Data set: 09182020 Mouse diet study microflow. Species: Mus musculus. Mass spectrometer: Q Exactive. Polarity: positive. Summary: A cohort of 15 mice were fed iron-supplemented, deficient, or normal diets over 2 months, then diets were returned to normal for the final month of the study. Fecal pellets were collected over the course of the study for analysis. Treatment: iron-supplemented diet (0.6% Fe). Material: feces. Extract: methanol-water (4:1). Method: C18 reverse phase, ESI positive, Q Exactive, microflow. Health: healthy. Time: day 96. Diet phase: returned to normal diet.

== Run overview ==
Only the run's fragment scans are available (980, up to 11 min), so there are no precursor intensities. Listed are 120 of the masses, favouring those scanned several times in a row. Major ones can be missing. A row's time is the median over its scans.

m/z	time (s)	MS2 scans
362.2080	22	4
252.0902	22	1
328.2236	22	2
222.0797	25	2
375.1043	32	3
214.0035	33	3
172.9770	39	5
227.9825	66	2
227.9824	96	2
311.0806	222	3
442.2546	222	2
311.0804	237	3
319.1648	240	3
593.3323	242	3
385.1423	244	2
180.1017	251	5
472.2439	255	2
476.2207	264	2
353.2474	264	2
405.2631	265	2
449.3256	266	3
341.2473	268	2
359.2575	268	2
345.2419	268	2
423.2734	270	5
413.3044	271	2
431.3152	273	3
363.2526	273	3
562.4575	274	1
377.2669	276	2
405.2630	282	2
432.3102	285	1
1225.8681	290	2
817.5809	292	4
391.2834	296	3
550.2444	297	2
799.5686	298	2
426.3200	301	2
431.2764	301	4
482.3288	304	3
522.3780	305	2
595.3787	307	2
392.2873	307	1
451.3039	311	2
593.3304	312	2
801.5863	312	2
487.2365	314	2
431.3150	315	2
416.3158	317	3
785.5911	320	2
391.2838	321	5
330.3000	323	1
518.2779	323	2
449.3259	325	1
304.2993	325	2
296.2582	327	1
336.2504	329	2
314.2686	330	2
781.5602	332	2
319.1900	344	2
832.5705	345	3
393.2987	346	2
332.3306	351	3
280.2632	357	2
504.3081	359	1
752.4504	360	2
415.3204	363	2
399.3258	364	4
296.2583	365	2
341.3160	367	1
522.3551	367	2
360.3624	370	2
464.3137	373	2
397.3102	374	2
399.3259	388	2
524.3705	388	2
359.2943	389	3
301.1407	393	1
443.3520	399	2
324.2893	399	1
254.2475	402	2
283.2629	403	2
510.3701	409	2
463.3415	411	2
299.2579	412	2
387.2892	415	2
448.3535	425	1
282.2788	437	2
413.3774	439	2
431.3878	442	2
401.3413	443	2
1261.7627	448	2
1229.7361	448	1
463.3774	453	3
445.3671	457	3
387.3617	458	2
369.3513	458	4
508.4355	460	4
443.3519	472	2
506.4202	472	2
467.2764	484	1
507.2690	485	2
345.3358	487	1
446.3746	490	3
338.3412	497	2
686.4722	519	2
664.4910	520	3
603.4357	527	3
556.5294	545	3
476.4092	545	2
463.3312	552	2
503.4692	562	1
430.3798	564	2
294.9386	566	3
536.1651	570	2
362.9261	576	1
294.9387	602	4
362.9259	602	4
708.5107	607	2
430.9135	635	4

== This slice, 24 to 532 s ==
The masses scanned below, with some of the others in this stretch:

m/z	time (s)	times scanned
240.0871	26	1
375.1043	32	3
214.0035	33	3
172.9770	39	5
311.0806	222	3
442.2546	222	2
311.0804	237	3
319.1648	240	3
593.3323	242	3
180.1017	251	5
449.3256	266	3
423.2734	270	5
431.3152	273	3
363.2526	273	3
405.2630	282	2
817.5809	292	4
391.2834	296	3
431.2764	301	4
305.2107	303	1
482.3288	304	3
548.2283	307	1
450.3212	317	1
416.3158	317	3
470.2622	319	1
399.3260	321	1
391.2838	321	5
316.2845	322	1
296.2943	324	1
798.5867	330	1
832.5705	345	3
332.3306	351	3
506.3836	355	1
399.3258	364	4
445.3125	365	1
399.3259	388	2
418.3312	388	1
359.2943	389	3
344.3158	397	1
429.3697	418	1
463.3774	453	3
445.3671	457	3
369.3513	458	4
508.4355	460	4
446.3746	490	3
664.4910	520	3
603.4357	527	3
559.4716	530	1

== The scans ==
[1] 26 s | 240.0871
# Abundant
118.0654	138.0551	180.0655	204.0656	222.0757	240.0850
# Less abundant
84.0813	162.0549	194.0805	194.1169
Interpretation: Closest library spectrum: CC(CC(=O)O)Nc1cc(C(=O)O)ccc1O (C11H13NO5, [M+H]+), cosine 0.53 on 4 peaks; too weak to name it. Ranked ion formulas (unconfirmed): C11H14NO5+ 0.85. Top candidate: [M+H]+ of C11H13NO5. Assuming C11H14NO5+: fragments: 222.0757 C11H12NO4+, 204.0656 C11H10NO3+, 194.0805 C10H12NO3+, 180.0655 C9H10NO3+, 162.0549 C9H8NO2+, 138.0551 C7H8NO2+, 118.0654 C8H8N+, 84.0813 C5H10N+. Precursor loses 2 H2O to 204.0656, C2H4O2 to 180.0655.

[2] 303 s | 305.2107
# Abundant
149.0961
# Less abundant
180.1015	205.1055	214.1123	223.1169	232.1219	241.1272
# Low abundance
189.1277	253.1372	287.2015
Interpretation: Ion formula probably C19H29O3+.
Peak assignments: 149.0961 C10H13O+

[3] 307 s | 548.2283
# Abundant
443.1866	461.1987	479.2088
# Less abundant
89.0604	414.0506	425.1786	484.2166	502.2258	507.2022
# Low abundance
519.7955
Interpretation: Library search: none. No confident formula.

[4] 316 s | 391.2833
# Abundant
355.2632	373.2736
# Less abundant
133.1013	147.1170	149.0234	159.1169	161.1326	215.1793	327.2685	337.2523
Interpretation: Composition C24H39O4+; not identified further.
Peak assignments: 133.1013 C10H13+; 147.1170 C11H15+; 149.0234 C8H5O3+; 159.1169 C12H15+; 161.1326 C12H17+; 215.1793 C16H23+; 327.2685 C23H35O+ loss of CH2O2 + H2O; 337.2523 C24H33O+ loss of 3 H2O; 355.2632 C24H35O2+ loss of 2 H2O; 373.2736 C24H37O3+ loss of H2O

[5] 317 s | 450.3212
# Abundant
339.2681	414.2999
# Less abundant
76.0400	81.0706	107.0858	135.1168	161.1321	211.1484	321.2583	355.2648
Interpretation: [M+H]+, C26H43NO5, CC(CCC(O)=NCC(=O)O)C1CCC2C3C(O)CC4CC(O)CCC4(C)C3CCC12C, Glycoursodeoxycholic acid [level 2] Ambiguous: glycodeoxycholic acid (CC(CCC(=O)NCC(=O)O)C1CCC2C3CCC4CC(O)CCC4(C)C3CC(O)C12C) fits too.
Peak assignments: 76.0400 C2H6NO2+; 81.0706 C6H9+; 107.0858 C8H11+; 135.1168 C10H15+; 161.1321 C12H17+; 211.1484 C16H19+; 321.2583 C24H33+; 339.2681 C24H35O+; 414.2999 C26H40NO3+ loss of 2 H2O

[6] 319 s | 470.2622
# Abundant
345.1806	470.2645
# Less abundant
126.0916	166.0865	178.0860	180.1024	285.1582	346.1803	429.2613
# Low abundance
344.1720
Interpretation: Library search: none. Ranked ion formulas (unconfirmed): C24H37N3NaO5+ 0.12. Small ions: 166.0865 C9H12NO2+, 126.0916 C7H12NO+.

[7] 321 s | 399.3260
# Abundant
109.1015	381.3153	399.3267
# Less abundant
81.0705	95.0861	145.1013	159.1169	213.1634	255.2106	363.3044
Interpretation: Composition C27H43O2+; not identified further. Possibly formed in the source.
Peak assignments: 81.0705 C6H9+; 95.0861 C7H11+; 109.1015 C8H13+; 145.1013 C11H13+; 159.1169 C12H15+; 213.1634 C16H21+; 255.2106 C19H27+; 363.3044 C27H39+ loss of 2 H2O; 381.3153 C27H41O+ loss of H2O; 399.3267 C27H43O2+ precursor

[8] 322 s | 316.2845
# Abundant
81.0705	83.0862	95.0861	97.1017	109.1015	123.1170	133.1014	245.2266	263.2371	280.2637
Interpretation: Composition C18H38NO3+; not identified further.
Peak assignments: 81.0705 C6H9+; 83.0862 C6H11+; 95.0861 C7H11+; 97.1017 C7H13+; 109.1015 C8H13+; 123.1170 C9H15+; 133.1014 C10H13+; 245.2266 C18H29+; 263.2371 C18H31O+ loss of 2 H2O + NH3; 280.2637 C18H34NO+ loss of 2 H2O

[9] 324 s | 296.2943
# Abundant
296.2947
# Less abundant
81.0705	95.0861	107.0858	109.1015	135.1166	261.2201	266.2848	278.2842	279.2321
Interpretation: Composition C19H38NO+; not identified further.
Peak assignments: 81.0705 C6H9+; 95.0861 C7H11+; 107.0858 C8H11+; 109.1015 C8H13+; 135.1166 C10H15+; 266.2848 C18H36N+ loss of CH2O; 278.2842 C19H36N+ loss of H2O; 296.2947 C19H38NO+ precursor

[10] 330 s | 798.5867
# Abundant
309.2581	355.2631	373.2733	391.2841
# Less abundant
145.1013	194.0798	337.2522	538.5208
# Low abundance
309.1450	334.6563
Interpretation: Likely 12-Ketolithocholic acid, CC(CCC(=O)O)C1CCC2C3CCC4CC(O)CCC4(C)C3CC(=O)C12C or a close isomer (C24H38O4, [2M+NH4]+). Likely class: Steroids and steroid derivatives. This ion alone may not settle the call.
Peak assignments: 145.1013 C11H13+; 309.2581 C23H33+; 337.2522 C24H33O+; 355.2631 C24H35O2+; 373.2733 C24H37O3+; 391.2841 C24H39O4+; 538.5208 C34H68NO3+

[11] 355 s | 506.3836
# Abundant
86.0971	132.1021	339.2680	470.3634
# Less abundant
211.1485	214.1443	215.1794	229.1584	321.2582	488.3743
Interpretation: Likely leucinodeoxycholic acid, CC(C)CC(NC(=O)CCC(C)C1CCC2C3CCC4CC(O)CCC4(C)C3CC(O)C12C)C(=O)O or a close isomer (C30H51NO5, [M+H]+).
Peak assignments: 86.0971 C5H12N+; 132.1021 C6H14NO2+; 211.1485 C16H19+; 214.1443 C11H20NO3+; 215.1794 C16H23+; 229.1584 C16H21O+; 470.3634 C30H48NO3+ loss of 2 H2O; 488.3743 C30H50NO4+ loss of H2O

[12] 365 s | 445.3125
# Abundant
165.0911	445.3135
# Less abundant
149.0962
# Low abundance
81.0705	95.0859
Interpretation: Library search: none. No confident formula. Small ions: 149.0962 C10H13O+, 81.0705 C6H9+.

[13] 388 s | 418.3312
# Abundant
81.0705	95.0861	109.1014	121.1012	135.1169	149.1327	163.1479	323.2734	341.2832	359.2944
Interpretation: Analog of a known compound (CC(CCC(=O)O)C1CCC2C3CCC4CC(NCC(=O)O)CCC4(C)C3CCC12C); mass difference -15.9949, -O. (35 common, 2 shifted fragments) So [M+H]+ of C26H43NO3. Likely change: one oxygen fewer (a deoxy form). The scaffold is a hypothesis.
Peak assignments: 81.0705 C6H9+; 95.0861 C7H11+; 109.1014 C8H13+; 121.1012 C9H13+; 135.1169 C10H15+; 149.1327 C11H17+; 163.1479 C12H19+; 323.2734 C24H35+; 341.2832 C24H37O+ loss of C2H7NO2; 359.2944 C24H39O2+ loss of C2H5NO

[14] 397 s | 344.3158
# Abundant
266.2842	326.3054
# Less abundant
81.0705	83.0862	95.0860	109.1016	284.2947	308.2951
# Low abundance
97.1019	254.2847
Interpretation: Likely the lipid Cer 20:0;O2 (C20H41NO3, [M+H]+).
Peak assignments: 81.0705 C6H9+; 83.0862 C6H11+; 95.0860 C7H11+; 109.1016 C8H13+; 266.2842 C18H36N+ loss of C2H6O3; 284.2947 C18H38NO+ loss of C2H4O2; 308.2951 C20H38NO+ loss of 2 H2O; 326.3054 C20H40NO2+ loss of H2O

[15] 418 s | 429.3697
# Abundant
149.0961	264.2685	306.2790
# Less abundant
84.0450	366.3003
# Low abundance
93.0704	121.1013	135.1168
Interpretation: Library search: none. No confident formula. Small ions: 149.0961 C10H13O+, 84.0450 C4H6NO+.

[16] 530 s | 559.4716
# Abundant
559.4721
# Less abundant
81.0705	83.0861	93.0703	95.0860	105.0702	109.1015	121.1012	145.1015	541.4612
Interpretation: Composition C36H63O4+; not identified further. Likely class: Fatty Acyls.
Peak assignments: 81.0705 C6H9+; 83.0861 C6H11+; 93.0703 C7H9+; 95.0860 C7H11+; 105.0702 C8H9+; 109.1015 C8H13+; 121.1012 C9H13+; 145.1015 C11H13+; 541.4612 C36H61O3+ loss of H2O; 559.4721 C36H63O4+ precursor

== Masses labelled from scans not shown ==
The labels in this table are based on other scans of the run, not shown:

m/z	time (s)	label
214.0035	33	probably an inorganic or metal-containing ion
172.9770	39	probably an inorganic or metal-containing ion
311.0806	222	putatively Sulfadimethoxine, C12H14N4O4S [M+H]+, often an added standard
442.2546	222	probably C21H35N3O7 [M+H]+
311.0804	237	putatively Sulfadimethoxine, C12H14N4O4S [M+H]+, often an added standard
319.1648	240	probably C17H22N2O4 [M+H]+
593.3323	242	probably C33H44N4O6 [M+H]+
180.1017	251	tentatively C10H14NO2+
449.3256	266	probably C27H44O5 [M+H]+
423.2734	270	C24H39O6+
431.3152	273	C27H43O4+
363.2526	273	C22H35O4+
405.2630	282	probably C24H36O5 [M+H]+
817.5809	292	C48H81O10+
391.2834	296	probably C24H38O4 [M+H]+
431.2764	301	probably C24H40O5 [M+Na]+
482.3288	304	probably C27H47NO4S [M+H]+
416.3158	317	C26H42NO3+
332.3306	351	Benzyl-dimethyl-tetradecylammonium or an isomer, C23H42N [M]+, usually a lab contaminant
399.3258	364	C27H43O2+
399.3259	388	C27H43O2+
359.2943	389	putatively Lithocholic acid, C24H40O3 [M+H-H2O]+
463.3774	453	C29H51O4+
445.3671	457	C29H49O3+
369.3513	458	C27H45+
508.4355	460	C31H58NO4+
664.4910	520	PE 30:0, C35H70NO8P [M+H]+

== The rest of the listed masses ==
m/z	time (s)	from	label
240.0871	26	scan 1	unassigned
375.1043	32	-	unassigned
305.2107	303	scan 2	tentatively C19H29O3+
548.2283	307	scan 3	unassigned
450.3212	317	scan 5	putatively Glycoursodeoxycholic acid or an isomer, C26H43NO5 [M+H]+
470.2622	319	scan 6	unassigned
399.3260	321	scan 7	C27H43O2+
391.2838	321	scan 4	C24H39O4+
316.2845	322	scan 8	C18H38NO3+
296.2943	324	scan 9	C19H38NO+
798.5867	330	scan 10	likely 12-Ketolithocholic acid or an isomer, C24H38O4 [2M+NH4]+
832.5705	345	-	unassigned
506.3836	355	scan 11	likely leucinodeoxycholic acid or an isomer, C30H51NO5 [M+H]+
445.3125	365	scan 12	unassigned
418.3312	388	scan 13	probably C26H43NO3 [M+H]+
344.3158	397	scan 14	likely Cer 20:0;O2, C20H41NO3 [M+H]+
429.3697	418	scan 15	unassigned
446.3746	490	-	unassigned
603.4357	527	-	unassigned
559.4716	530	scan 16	C36H63O4+